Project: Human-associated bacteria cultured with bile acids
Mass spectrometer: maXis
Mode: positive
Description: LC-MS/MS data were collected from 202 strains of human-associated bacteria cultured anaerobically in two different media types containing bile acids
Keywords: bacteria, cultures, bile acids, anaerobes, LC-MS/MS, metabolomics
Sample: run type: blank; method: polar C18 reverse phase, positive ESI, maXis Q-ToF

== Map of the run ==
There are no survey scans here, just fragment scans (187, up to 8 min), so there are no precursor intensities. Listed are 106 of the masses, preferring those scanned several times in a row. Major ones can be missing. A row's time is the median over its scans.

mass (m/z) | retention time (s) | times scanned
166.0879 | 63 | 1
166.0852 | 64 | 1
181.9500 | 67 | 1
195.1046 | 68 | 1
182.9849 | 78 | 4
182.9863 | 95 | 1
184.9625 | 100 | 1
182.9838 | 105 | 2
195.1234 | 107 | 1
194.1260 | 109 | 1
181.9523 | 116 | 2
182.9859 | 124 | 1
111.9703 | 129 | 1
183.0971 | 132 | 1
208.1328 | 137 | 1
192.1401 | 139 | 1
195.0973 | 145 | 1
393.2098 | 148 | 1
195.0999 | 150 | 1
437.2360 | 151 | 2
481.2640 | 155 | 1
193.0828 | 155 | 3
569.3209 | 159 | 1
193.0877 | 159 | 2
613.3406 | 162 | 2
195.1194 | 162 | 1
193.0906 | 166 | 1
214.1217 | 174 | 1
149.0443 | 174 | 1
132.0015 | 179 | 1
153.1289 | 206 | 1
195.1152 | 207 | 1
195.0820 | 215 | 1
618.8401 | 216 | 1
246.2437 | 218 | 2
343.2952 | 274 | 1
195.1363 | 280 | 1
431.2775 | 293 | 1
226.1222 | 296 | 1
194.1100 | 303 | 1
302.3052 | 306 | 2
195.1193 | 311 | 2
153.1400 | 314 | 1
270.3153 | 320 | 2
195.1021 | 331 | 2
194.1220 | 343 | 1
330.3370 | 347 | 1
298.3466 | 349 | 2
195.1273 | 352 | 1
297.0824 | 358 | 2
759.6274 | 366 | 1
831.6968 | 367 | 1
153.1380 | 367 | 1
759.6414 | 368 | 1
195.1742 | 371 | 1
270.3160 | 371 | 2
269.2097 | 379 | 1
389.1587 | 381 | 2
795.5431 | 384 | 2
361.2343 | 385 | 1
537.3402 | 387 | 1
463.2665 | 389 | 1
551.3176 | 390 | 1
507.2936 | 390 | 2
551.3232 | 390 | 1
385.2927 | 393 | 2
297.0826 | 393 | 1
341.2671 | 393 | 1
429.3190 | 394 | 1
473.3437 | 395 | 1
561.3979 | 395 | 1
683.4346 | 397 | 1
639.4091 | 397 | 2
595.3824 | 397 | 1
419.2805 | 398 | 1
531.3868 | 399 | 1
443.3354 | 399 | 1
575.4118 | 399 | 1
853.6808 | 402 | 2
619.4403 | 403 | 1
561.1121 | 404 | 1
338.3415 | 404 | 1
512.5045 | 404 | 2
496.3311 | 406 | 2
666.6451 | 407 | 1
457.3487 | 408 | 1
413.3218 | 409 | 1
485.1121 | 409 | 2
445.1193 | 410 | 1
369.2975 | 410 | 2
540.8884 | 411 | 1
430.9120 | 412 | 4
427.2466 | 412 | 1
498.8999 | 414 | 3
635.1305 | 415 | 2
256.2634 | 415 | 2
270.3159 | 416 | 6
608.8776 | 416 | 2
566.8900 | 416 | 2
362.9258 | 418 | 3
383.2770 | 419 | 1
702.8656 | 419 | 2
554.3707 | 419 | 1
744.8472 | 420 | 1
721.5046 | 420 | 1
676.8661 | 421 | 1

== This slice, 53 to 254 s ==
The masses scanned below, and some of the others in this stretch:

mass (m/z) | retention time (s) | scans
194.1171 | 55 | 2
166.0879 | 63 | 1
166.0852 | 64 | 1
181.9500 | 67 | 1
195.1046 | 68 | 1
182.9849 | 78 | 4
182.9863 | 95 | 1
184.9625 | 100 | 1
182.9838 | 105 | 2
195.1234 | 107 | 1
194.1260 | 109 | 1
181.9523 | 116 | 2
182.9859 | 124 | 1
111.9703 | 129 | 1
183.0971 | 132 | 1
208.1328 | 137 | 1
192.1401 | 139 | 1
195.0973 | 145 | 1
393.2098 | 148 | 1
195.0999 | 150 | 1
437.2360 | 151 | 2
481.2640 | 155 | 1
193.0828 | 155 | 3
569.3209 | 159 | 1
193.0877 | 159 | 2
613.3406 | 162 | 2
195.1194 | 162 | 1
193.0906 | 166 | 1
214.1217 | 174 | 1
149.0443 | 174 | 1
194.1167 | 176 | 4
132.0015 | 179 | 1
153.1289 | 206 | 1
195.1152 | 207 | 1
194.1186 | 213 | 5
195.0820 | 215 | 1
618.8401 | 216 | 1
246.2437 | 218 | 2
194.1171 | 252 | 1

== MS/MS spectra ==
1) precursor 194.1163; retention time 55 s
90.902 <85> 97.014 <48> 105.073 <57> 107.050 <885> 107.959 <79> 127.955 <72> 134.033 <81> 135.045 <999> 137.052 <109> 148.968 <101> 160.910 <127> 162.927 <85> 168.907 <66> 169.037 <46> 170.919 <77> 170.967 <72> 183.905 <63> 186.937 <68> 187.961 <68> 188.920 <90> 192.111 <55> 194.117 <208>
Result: Composition C11H16NO2+; not identified further. This scan alone may not settle the call.
Annotated peaks: 135.045 = C8H7O2+ loss of C3H9N; 107.050 = C7H7O+ loss of C4H9NO

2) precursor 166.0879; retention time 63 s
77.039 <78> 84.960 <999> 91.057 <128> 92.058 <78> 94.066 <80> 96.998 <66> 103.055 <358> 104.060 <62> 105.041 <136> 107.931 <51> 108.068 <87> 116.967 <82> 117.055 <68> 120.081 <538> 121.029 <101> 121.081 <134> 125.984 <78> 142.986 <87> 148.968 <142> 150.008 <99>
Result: Neutral losses: C2H7N to 121.029, CH2O2 to 120.081. By mass alone: 120.081 C8H10N+, 103.055 C8H7+, 94.066 C6H8N+, 77.039 C6H5+. Formula: undetermined. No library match.

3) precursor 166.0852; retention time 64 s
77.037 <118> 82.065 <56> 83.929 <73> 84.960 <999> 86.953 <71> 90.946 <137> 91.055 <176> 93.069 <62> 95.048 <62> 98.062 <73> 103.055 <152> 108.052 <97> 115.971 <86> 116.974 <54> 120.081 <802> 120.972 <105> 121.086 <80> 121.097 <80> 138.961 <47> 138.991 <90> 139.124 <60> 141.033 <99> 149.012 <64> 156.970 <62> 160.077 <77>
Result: Tentative composition C9H12NO2+. This scan alone may not settle the call. Much of the strong signal is not assigned to this ion.

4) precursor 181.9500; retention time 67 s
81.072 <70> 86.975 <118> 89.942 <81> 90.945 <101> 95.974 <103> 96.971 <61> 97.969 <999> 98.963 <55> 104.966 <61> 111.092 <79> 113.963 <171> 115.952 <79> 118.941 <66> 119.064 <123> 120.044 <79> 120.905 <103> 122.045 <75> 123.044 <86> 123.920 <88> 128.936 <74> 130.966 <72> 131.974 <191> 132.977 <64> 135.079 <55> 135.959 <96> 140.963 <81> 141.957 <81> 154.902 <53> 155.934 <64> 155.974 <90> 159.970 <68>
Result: Likely inorganic or metal-containing ion.

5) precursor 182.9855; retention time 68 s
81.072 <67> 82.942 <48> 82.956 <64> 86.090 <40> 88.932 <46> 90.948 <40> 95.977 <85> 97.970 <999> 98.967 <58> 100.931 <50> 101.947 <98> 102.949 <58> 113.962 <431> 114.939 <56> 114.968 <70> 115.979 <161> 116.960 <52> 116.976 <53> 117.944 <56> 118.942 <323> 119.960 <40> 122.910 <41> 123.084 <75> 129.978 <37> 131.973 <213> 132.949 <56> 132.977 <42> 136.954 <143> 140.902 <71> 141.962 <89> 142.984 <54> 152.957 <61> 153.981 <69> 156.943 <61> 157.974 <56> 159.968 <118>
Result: Likely inorganic or metal-containing ion.

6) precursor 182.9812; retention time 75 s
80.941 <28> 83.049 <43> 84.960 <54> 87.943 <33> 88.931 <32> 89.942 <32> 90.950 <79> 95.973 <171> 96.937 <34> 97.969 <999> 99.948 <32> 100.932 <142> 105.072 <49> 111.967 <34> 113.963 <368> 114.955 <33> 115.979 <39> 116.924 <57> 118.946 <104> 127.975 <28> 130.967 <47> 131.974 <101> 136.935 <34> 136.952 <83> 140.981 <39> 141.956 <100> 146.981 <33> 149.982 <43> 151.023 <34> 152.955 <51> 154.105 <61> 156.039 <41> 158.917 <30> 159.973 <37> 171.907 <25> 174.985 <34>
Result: Likely inorganic or metal-containing ion.

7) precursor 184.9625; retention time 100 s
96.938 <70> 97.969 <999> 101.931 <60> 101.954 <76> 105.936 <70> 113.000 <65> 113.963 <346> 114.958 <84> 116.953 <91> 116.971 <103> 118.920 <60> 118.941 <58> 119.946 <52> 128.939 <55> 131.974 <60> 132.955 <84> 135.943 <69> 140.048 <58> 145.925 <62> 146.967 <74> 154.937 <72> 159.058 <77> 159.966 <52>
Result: Likely inorganic or metal-containing ion.

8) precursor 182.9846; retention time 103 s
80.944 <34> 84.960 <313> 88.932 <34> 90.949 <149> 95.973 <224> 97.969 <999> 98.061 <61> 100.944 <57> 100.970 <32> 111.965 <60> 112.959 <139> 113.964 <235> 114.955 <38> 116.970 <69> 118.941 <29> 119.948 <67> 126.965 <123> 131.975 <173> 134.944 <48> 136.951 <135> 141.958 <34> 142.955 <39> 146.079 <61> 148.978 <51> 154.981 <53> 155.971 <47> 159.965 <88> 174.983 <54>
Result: Likely inorganic or metal-containing ion.

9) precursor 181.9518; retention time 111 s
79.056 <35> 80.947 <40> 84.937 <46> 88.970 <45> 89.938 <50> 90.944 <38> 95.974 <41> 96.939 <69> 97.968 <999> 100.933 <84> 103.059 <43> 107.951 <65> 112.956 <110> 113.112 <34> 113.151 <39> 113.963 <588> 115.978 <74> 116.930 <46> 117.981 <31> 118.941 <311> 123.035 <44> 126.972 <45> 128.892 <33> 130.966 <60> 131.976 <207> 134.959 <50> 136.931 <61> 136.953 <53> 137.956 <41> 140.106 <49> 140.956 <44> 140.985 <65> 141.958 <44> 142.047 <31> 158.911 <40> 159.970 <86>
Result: Likely inorganic or metal-containing ion.

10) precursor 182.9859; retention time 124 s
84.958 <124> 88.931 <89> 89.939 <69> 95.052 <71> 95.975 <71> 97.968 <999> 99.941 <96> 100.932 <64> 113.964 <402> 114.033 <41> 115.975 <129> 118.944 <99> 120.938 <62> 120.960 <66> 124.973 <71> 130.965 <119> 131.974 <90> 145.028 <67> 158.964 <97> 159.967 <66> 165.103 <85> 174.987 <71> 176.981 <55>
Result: Likely inorganic or metal-containing ion.

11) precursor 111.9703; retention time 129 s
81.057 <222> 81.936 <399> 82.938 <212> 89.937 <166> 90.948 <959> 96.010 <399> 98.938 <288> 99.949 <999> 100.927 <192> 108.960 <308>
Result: Likely inorganic or metal-containing ion.

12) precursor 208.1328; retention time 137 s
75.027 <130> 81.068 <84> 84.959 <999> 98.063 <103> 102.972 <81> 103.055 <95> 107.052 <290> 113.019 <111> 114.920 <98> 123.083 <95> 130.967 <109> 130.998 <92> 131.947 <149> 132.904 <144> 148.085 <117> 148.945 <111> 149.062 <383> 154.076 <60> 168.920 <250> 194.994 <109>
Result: Tentative composition C12H18NO2+. Much of the strong signal is not assigned to this ion.

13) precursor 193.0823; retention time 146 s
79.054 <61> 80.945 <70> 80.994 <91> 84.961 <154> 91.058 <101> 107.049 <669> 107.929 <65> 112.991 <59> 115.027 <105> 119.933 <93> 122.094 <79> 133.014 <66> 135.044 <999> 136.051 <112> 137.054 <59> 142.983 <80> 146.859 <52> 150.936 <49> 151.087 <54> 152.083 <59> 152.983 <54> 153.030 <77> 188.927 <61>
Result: Tentative composition C9H14NaO3+. This scan alone may not settle the call.

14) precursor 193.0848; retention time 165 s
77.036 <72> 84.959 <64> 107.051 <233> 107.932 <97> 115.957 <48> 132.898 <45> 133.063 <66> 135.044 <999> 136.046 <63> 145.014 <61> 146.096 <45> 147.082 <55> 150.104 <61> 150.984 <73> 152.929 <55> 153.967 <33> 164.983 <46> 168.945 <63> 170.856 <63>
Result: Composition C11H13O3+; not identified further. This scan alone may not settle the call.
Annotated peaks: 135.044 = C8H7O2+ loss of C3H6O
Structure candidates for C11H12O3 [M+H]+, most likely first: Piperonyl acetone, CC(=O)CCc1ccc2c(c1)OCO2: 18%; none of these: 82%

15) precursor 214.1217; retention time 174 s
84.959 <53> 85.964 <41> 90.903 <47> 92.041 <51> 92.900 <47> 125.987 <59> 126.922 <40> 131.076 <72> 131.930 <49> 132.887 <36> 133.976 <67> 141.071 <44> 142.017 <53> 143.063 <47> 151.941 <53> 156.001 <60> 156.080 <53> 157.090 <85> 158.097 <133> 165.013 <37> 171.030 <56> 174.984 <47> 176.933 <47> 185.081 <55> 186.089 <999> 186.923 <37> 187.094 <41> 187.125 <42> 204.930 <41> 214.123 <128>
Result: Composition C14H16NO+; not identified further. This scan alone may not settle the call. Much of the strong signal is not assigned to this ion.

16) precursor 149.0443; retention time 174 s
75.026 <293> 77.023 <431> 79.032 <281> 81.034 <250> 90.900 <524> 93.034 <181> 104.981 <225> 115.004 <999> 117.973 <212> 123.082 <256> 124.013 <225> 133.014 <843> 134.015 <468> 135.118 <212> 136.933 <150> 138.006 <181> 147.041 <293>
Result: Likely formula C5H8O5 ([M+H]+, ion C5H9O5+). Much of the strong signal is not assigned to this ion.

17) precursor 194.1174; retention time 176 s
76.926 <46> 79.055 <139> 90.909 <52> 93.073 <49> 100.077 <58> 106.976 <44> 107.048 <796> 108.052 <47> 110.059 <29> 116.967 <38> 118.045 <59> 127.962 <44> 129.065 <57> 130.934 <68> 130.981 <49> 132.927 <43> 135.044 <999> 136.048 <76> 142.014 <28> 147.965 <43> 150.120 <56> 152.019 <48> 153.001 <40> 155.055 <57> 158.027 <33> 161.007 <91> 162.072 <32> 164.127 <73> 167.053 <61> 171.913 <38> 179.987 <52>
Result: Composition C11H16NO2+; not identified further. This scan alone may not settle the call.
Annotated peaks: 135.044 = C8H7O2+ loss of C3H9N; 79.055 = C6H7+

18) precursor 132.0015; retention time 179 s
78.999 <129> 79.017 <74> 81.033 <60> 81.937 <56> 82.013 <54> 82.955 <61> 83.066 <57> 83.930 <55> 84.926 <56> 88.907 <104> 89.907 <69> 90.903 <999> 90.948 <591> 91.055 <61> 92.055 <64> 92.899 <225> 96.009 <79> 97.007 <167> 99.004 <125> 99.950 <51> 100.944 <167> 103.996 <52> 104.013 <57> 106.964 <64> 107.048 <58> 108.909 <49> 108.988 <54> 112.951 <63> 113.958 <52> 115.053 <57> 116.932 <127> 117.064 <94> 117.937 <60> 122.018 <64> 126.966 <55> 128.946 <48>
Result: Likely inorganic or metal-containing ion.

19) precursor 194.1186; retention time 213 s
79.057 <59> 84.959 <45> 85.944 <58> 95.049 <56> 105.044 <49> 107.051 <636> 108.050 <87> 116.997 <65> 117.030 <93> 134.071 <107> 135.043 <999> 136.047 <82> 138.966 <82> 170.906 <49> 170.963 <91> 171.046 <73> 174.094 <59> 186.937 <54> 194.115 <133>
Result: Composition C11H16NO2+; not identified further. This scan alone may not settle the call.
Annotated peaks: 135.043 = C8H7O2+ loss of C3H9N; 95.049 = C6H7O+ loss of C5H9NO

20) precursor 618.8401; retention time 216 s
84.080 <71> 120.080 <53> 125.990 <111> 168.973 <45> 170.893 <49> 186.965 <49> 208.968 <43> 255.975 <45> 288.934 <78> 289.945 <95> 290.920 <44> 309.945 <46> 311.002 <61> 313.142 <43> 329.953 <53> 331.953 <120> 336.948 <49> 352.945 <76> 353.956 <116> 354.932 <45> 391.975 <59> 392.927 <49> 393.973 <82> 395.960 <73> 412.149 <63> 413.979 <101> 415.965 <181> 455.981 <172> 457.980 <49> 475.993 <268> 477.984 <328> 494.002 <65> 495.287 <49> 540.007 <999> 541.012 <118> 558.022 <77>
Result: Likely inorganic or metal-containing ion.

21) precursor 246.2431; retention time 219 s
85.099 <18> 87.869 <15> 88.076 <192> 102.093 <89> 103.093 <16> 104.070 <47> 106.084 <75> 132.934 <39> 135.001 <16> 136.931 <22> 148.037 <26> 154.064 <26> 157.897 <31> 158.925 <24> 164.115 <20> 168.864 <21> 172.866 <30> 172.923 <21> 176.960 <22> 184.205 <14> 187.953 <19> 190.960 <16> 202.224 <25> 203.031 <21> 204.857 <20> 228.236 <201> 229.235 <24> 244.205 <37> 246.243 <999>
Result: Tentative composition C14H32NO2+.

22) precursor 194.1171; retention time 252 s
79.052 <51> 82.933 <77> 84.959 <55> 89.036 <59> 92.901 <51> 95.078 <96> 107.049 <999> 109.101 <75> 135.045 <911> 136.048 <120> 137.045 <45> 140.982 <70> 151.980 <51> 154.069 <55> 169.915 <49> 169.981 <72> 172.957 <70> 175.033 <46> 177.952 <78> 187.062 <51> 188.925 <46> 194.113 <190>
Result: Composition C11H16NO2+; not identified further. This scan alone may not settle the call.

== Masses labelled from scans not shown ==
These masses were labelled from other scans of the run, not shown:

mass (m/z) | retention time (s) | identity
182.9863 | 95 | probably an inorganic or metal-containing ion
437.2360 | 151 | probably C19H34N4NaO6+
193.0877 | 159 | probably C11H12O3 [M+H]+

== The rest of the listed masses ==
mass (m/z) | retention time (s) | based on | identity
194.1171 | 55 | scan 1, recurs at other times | probably C11H16NO2+ (perhaps background, or a peak's tail)
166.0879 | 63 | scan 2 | unknown
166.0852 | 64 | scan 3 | tentatively C9H12NO2+ (the spectrum may be mixed)
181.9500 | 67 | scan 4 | probably an inorganic or metal-containing ion
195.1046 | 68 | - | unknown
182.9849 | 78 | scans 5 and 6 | probably an inorganic or metal-containing ion
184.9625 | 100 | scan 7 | probably an inorganic or metal-containing ion
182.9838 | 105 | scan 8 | probably an inorganic or metal-containing ion
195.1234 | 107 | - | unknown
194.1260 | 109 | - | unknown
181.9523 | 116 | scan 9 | probably an inorganic or metal-containing ion
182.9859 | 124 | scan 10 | probably an inorganic or metal-containing ion
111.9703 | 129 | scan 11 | probably an inorganic or metal-containing ion
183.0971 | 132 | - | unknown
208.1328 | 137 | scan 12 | tentatively C12H18NO2+ (the spectrum may be mixed)
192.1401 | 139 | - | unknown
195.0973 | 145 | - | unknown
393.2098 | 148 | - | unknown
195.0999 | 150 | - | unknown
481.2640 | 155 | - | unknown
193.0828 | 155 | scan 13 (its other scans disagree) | tentatively C9H14NaO3+
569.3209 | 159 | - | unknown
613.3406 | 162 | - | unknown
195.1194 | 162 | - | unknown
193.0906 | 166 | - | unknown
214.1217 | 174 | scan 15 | probably C14H16NO+ (the spectrum may be mixed)
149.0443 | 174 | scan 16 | probably C5H8O5 [M+H]+ (the spectrum may be mixed)
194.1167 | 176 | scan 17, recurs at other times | probably C11H16NO2+ (perhaps background, or a peak's tail)
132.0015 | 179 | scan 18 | probably an inorganic or metal-containing ion
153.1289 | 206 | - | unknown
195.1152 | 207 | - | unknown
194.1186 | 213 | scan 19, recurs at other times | probably C11H16NO2+ (perhaps background, or a peak's tail)
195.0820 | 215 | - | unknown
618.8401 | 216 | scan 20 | probably an inorganic or metal-containing ion
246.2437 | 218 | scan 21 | tentatively C14H32NO2+
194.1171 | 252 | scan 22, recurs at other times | probably C11H16NO2+ (perhaps background, or a peak's tail)